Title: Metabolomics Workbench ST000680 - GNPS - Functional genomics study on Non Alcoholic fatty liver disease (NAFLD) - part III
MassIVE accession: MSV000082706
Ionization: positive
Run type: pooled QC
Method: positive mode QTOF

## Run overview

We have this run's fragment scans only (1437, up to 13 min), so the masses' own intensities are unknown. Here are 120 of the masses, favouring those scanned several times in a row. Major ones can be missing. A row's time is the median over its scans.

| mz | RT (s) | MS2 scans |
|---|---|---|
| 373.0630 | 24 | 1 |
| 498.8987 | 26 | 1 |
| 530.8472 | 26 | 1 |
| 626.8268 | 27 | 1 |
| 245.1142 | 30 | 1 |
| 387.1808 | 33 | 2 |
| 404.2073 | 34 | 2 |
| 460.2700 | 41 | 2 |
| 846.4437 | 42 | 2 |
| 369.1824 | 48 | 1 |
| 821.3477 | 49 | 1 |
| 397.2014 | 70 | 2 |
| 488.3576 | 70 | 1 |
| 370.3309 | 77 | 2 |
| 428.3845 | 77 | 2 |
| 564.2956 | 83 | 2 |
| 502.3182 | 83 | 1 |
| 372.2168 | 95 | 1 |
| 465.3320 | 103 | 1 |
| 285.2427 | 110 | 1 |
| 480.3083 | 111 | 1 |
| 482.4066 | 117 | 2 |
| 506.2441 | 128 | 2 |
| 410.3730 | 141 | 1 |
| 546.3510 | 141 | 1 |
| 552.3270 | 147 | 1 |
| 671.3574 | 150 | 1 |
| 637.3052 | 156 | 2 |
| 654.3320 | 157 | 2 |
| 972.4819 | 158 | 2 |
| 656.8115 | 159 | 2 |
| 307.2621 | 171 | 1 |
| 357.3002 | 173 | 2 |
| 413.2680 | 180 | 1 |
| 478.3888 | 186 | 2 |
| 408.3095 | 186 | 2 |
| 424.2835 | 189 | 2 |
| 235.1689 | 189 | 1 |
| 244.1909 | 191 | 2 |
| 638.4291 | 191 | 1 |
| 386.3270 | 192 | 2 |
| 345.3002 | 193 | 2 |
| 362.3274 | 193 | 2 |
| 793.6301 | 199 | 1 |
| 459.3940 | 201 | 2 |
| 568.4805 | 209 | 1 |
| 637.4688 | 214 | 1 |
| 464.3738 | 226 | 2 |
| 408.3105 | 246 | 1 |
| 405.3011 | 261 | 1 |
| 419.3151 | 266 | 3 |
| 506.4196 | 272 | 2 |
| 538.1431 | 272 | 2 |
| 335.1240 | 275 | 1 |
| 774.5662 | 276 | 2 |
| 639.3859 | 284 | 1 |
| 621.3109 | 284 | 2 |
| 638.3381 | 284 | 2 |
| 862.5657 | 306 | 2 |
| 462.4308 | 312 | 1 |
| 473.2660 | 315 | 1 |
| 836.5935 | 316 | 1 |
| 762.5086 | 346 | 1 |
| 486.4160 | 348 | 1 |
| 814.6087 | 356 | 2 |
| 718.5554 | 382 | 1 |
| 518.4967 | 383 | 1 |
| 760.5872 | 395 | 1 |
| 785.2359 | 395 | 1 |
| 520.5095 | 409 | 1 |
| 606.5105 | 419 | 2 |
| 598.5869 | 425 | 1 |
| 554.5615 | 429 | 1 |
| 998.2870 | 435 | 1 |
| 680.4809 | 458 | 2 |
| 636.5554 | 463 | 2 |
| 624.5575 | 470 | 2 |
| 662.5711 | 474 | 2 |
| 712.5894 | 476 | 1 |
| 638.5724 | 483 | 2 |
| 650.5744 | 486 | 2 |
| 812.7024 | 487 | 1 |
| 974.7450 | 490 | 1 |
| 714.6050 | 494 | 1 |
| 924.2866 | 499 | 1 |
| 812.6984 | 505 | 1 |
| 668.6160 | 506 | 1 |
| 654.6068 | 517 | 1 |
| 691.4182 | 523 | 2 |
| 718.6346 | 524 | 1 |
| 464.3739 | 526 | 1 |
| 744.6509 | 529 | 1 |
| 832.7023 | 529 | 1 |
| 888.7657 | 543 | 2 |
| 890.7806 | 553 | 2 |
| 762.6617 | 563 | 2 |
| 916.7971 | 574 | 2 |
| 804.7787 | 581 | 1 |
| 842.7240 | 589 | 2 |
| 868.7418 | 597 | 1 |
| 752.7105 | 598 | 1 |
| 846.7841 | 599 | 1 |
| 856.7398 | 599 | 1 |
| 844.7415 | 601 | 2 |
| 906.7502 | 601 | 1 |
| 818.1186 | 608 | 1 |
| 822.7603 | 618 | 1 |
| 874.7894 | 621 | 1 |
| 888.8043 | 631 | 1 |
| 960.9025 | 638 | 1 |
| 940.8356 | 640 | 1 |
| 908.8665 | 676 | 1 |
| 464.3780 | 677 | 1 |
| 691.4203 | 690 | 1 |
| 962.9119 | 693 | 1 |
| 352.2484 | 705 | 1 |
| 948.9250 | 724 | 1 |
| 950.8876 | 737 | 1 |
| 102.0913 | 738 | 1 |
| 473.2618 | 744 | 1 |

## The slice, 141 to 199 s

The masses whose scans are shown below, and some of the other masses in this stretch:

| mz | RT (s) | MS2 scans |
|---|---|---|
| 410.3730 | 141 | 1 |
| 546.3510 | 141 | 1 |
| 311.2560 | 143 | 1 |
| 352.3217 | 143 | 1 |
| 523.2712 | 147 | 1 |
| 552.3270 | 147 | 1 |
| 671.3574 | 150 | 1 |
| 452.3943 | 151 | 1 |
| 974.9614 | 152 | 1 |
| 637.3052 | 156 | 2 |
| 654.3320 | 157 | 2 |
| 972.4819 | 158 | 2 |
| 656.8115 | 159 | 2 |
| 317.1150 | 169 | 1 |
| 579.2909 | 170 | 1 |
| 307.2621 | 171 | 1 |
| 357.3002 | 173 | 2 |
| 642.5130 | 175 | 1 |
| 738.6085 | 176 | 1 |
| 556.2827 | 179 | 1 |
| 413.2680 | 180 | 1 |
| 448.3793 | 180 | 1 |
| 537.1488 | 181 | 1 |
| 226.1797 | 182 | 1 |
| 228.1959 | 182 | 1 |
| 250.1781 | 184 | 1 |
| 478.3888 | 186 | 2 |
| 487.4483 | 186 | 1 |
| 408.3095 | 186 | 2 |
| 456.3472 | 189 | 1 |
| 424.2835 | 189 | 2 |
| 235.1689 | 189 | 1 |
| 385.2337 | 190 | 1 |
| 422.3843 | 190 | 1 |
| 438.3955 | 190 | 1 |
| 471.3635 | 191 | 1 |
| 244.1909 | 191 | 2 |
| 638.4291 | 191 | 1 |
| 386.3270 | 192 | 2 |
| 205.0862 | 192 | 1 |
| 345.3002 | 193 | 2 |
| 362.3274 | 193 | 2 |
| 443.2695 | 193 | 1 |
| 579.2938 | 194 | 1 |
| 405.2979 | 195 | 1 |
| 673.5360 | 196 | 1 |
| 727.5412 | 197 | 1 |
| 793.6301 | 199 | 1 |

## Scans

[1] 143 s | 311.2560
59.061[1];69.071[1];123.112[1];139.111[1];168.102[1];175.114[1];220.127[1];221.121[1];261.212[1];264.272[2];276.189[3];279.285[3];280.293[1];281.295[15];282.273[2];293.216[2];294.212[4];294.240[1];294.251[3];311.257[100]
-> Composition C17H36NaO3+; not identified further. Another ion of the same compound would help confirm this.

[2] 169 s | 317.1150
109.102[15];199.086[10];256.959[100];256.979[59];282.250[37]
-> Tentative composition C16H22KO4+. Another ion of the same compound would help confirm this.

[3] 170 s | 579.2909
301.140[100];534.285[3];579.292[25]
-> Tentative composition C32H44NaO8+. This scan alone may not settle the call. Confidence 0.89.
Assigned peaks:
- 579.292 C32H44NaO8+ precursor
- 301.140 C16H22NaO4+

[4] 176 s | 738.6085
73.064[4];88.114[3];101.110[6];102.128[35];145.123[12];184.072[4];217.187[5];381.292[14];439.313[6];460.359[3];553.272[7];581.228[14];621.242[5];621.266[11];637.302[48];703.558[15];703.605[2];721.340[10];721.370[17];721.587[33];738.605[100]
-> By mass alone: 145.123 C8H17O2+, 102.128 C6H16N+.

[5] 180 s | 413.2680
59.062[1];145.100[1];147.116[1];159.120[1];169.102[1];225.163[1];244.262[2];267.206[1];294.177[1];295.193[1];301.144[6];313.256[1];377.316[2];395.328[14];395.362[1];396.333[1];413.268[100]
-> Tentative composition C24H38NaO4+. This scan alone may not settle the call.

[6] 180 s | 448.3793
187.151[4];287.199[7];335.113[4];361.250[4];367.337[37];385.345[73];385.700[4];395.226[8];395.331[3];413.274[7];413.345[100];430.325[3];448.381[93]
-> Composition C28H50NO3+; not identified further. Confidence 0.98.
Assigned peaks:
- 448.381 C28H50NO3+ precursor
- 385.345 C27H45O+
- 367.337 C27H43+

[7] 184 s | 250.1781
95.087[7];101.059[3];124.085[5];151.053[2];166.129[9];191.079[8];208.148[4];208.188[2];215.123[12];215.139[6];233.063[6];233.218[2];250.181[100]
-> Mass differences fit H2O + NH3 to 215.139. By mass alone: 95.087 C7H11+.

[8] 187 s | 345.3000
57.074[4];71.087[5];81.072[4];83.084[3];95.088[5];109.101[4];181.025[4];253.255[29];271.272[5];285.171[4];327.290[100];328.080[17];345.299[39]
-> Tentatively the lipid MG 17:0 (C20H40O4, [M+H]+). This scan alone may not settle the call. Confidence 0.58.
Assigned peaks:
- 345.299 C20H41O4+ precursor
- 327.290 C20H39O3+

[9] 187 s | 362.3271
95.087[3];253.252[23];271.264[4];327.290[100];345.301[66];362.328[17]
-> Comes out with scan 8, and the two masses fit one molecule, C20H40O4, as [M+H]+ there and [M+NH4]+ here. Probably MG 17:0, C20H40O4, as [M+NH4]+. Confidence 0.83.
Assigned peaks:
- 362.328 C20H44NO4+ precursor
- 345.301 C20H41O4+
- 327.290 C20H39O3+
- 271.264 C17H35O2+
- 253.252 C17H33O+

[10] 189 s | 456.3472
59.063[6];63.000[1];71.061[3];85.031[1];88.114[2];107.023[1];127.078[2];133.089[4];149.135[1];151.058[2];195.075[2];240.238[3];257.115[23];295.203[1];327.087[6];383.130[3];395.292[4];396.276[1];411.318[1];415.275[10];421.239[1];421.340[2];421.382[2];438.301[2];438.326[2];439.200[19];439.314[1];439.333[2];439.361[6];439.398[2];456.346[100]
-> Tentative composition C27H47NNaO3+. Another ion of the same compound would help confirm this.

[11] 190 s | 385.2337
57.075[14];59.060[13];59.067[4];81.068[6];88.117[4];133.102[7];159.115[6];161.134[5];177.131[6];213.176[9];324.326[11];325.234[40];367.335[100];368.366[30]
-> By mass alone: 133.102 C10H13+, 59.060 C2H7N2+.

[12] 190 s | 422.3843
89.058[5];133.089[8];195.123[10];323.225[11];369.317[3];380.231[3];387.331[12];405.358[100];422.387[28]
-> Tentative composition C23H52NO5+. This spectrum alone may not be enough to confirm it. Confidence 0.54.
Ranked candidates for C23H48O5 [M+NH4]+:
- 2-[2-[2-(2-pentadecoxyethoxy)ethoxy]ethoxy]ethanol, CCCCCCCCCCCCCCCOCCOCCOCCOCCO (22%)
- not listed (78%)
Assigned peaks:
- 422.387 C23H52NO5+ precursor
- 405.358 C23H49O5+
- 195.123 C8H19O5+

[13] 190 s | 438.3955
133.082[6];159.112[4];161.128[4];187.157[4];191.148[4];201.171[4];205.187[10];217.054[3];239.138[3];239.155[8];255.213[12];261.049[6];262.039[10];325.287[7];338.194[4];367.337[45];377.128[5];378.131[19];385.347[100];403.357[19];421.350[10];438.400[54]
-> Ranked ion formulas (unconfirmed): C27H52NO3+ 0.48. Mass differences fit H2O + NH3 to 403.357.

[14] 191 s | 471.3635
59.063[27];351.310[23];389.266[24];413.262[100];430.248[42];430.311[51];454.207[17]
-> Tentative composition C25H52NaO6+. Another ion of the same compound would help confirm this.

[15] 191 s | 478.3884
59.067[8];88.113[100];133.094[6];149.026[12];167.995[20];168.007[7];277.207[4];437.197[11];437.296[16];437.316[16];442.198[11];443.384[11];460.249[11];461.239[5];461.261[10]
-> Composition C29H52NO4+; not identified further. This scan alone may not settle the call.

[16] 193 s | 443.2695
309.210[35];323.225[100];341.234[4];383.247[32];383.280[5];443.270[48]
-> Ranked ion formulas (unconfirmed): C21H39N4O4S+ 0.12. Mass differences fit C2H4O2 to 383.247.

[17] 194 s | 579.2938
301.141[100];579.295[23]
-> Tentative composition C32H44NaO8+. Confidence 0.68.
Assigned peaks:
- 579.295 C32H44NaO8+ precursor
- 301.141 C16H22NaO4+

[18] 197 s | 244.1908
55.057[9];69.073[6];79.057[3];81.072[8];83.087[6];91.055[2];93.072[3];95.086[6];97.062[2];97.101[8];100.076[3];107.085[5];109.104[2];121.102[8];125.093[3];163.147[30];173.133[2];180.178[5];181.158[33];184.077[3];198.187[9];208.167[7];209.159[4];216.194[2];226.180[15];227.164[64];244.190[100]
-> Composition C13H26NO3+; not identified further. Confidence 1.00. Likely class: Fatty Acyls.
Ranked candidates for C13H25NO3 [M+H]+:
- 13-amino-13-oxotridecanoic acid, NC(=O)CCCCCCCCCCCC(=O)O (in silico) (11%)
- not listed (89%)
Assigned peaks:
- 244.190 C13H26NO3+ precursor
- 227.164 C13H23O3+
- 226.180 C13H24NO2+
- 181.158 C12H21O+
- 163.147 C12H19+
- 121.102 C9H13+
- 107.085 C8H11+
- 97.101 C7H13+
- 95.086 C7H11+

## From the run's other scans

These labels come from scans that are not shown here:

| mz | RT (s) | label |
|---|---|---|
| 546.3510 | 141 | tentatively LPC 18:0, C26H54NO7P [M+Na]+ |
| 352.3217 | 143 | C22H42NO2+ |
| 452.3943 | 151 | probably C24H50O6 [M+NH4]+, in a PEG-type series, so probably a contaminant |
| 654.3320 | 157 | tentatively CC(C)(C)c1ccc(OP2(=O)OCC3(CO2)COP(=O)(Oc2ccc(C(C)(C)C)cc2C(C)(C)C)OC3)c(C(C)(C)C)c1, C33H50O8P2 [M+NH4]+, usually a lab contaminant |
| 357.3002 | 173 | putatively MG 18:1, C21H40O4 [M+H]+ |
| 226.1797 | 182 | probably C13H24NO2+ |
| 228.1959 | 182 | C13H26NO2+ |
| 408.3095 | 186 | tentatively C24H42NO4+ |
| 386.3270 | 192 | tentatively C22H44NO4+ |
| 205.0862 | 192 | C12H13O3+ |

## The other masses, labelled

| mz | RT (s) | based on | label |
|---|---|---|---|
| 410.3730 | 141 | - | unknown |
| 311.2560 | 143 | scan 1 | probably C17H36NaO3+ |
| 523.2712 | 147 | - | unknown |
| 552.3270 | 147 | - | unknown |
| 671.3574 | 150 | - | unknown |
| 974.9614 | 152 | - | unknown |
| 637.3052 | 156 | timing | probably [M+H]+ of the molecule that gives 654.3320 (C33H50O8P2), usually a lab contaminant |
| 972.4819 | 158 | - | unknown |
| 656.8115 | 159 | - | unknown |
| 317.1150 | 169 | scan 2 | tentatively C16H22KO4+ |
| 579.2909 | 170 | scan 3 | tentatively C32H44NaO8+ |
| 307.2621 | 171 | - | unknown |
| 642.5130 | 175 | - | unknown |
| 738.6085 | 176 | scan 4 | unknown |
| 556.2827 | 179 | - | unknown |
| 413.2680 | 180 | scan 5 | tentatively C24H38NaO4+ |
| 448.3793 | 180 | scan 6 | C28H50NO3+ |
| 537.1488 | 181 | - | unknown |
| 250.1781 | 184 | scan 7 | unknown |
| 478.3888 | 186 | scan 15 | probably C29H52NO4+ |
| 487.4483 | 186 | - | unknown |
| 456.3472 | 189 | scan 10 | tentatively C27H47NNaO3+ |
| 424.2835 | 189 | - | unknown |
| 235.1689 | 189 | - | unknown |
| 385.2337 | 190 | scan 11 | unknown |
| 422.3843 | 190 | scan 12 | tentatively C23H52NO5+ |
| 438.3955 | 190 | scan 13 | unknown |
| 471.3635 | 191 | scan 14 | tentatively C25H52NaO6+ |
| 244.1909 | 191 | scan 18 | C13H26NO3+ |
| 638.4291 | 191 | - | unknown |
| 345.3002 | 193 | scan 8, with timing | probably [M+H]+ of the molecule that gives 362.3274 (likely MG 17:0) |
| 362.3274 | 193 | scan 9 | likely MG 17:0, C20H40O4 [M+NH4]+ |
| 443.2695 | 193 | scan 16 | unknown |
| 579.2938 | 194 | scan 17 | tentatively C32H44NaO8+ |
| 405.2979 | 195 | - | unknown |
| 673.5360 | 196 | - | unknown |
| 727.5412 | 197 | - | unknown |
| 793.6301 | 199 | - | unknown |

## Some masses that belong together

- At 157 s, 2 masses probably come from one molecule, tentatively CC(C)(C)c1ccc(OP2(=O)OCC3(CO2)COP(=O)(Oc2ccc(C(C)(C)C)cc2C(C)(C)C)OC3)c(C(C)(C)C)c1 (C33H50O8P2), usually a lab contaminant: 654.3320 [M+NH4]+ and 637.3052 [M+H]+.
- At 193 s, 2 masses probably come from one molecule, likely MG 17:0 (C20H40O4): 362.3274 [M+NH4]+ and 345.3002 [M+H]+.